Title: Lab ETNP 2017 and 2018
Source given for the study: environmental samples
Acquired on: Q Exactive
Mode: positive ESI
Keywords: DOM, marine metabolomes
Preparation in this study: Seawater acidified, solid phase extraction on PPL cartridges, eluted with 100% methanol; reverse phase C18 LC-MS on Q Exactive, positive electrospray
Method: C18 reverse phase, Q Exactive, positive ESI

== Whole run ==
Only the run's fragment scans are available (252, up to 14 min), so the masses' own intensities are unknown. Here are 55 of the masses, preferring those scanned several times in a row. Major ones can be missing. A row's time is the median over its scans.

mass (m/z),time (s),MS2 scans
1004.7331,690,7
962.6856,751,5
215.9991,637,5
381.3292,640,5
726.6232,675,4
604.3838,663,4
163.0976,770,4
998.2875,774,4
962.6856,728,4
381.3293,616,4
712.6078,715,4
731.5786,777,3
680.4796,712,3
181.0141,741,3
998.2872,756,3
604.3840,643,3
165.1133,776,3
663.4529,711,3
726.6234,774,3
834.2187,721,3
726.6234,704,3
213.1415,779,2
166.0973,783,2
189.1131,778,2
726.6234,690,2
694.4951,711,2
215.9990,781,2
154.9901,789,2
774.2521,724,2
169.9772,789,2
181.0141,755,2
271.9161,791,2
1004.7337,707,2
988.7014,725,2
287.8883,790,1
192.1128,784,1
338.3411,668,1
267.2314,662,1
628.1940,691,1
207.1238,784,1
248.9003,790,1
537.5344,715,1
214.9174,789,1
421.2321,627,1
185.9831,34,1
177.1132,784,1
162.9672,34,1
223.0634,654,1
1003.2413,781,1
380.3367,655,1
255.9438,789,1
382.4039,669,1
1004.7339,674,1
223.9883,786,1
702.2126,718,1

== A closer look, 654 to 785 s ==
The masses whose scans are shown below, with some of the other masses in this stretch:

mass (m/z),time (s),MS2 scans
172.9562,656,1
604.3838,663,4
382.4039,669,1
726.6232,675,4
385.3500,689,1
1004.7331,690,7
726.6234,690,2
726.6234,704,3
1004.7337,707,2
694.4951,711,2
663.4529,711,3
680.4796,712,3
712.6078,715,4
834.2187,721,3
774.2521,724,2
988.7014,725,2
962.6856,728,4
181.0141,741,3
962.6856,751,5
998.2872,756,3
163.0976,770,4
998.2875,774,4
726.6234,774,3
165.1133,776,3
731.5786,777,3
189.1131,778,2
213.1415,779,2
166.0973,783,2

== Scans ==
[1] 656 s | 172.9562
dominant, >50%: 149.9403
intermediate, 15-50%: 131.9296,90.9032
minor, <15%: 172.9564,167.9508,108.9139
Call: Likely inorganic or metal-containing ion.

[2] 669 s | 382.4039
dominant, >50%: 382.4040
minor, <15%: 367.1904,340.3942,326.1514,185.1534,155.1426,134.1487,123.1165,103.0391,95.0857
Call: Precursor loses C2H2O to 340.3942.

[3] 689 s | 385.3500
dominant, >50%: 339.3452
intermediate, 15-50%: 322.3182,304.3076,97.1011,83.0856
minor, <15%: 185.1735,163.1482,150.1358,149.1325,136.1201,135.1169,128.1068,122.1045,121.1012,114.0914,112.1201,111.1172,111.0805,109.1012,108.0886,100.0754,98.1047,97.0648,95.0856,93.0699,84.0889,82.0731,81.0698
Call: Precursor loses CH2O2 to 339.3452.

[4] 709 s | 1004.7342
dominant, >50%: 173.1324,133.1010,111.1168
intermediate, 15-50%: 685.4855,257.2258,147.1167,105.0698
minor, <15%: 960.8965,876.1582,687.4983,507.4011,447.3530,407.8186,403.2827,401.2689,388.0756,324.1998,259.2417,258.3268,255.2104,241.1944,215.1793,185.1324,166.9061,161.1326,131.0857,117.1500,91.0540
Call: No confident match or formula.

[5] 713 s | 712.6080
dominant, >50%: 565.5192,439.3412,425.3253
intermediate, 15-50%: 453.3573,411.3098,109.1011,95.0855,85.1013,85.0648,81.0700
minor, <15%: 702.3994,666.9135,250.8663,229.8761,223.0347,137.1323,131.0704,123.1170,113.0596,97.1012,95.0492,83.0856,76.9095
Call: Fragments: 565.5192 C36H69O4+, 425.3253 C25H45O5+. Ion formula probably C42H82NO7+.

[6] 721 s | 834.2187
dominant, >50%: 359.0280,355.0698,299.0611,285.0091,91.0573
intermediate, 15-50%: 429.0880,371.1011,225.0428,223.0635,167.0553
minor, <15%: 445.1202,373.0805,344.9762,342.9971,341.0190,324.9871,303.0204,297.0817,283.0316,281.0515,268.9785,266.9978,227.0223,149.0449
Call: Likely siloxane background ion.

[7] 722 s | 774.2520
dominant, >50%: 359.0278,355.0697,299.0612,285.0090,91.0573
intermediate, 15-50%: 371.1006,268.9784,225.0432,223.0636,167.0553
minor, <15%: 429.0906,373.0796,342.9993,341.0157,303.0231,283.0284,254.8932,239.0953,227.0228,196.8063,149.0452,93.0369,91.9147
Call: Likely siloxane background ion.

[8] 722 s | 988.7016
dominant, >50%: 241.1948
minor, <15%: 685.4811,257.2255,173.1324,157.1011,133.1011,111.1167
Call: No confident match or formula.

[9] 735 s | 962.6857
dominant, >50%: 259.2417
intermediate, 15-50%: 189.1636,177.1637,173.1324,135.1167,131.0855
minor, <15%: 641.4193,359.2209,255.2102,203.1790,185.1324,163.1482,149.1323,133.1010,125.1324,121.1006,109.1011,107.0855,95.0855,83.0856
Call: Fragment formulas: 259.2417 C19H31+, 189.1636 C14H21+, 177.1637 C13H21+, 173.1324 C13H17+, 135.1167 C10H15+, 131.0855 C10H11+. Ion formula probably C62H92NO7+.

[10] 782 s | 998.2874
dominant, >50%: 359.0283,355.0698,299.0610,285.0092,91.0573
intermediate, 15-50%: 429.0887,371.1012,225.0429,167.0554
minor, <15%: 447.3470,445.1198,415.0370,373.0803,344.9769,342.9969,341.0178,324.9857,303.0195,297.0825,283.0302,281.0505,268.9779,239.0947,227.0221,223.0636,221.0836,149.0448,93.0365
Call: Likely siloxane background ion.

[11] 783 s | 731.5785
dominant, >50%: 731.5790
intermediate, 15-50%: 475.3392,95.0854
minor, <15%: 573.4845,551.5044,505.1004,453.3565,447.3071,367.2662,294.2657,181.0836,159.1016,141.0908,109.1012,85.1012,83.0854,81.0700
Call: Assigned product ions: 475.3392 C27H48NaO5+, 181.0836 C8H14NaO3+, 141.0908 C8H13O2+, 95.0854 C7H11+, 85.1012 C6H13+, 81.0700 C6H9+. Ion formula probably C43H80NaO7+.

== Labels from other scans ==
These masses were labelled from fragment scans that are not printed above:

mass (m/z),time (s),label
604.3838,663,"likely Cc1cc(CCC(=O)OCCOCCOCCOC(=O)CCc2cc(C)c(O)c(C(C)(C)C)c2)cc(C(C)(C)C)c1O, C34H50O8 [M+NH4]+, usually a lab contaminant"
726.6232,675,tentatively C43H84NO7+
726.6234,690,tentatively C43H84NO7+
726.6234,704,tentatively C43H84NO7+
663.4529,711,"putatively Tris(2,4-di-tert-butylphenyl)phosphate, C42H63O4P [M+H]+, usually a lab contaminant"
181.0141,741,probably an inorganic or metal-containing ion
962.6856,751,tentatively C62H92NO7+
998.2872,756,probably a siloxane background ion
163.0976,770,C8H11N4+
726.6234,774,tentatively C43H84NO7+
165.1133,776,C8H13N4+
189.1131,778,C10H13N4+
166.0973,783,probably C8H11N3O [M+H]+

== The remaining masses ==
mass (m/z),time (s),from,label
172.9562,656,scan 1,probably an inorganic or metal-containing ion
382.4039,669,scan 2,unassigned
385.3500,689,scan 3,unassigned
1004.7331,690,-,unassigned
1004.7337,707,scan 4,unassigned
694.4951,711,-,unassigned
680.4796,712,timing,"probably [M+NH4]+ of the molecule that gives 663.4529 (putatively Tris(2,4-di-tert-butylphenyl)phosphate), usually a lab contaminant"
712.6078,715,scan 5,tentatively C42H82NO7+
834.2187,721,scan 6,probably a siloxane background ion
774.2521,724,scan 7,probably a siloxane background ion
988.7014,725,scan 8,unassigned
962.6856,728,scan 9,tentatively C62H92NO7+
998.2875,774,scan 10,probably a siloxane background ion
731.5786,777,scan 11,tentatively C43H80NaO7+
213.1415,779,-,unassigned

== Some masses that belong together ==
- At 711 s, 2 masses probably come from one molecule, putatively Tris(2,4-di-tert-butylphenyl)phosphate (C42H63O4P), usually a lab contaminant: 663.4529 [M+H]+ and 680.4796 [M+NH4]+.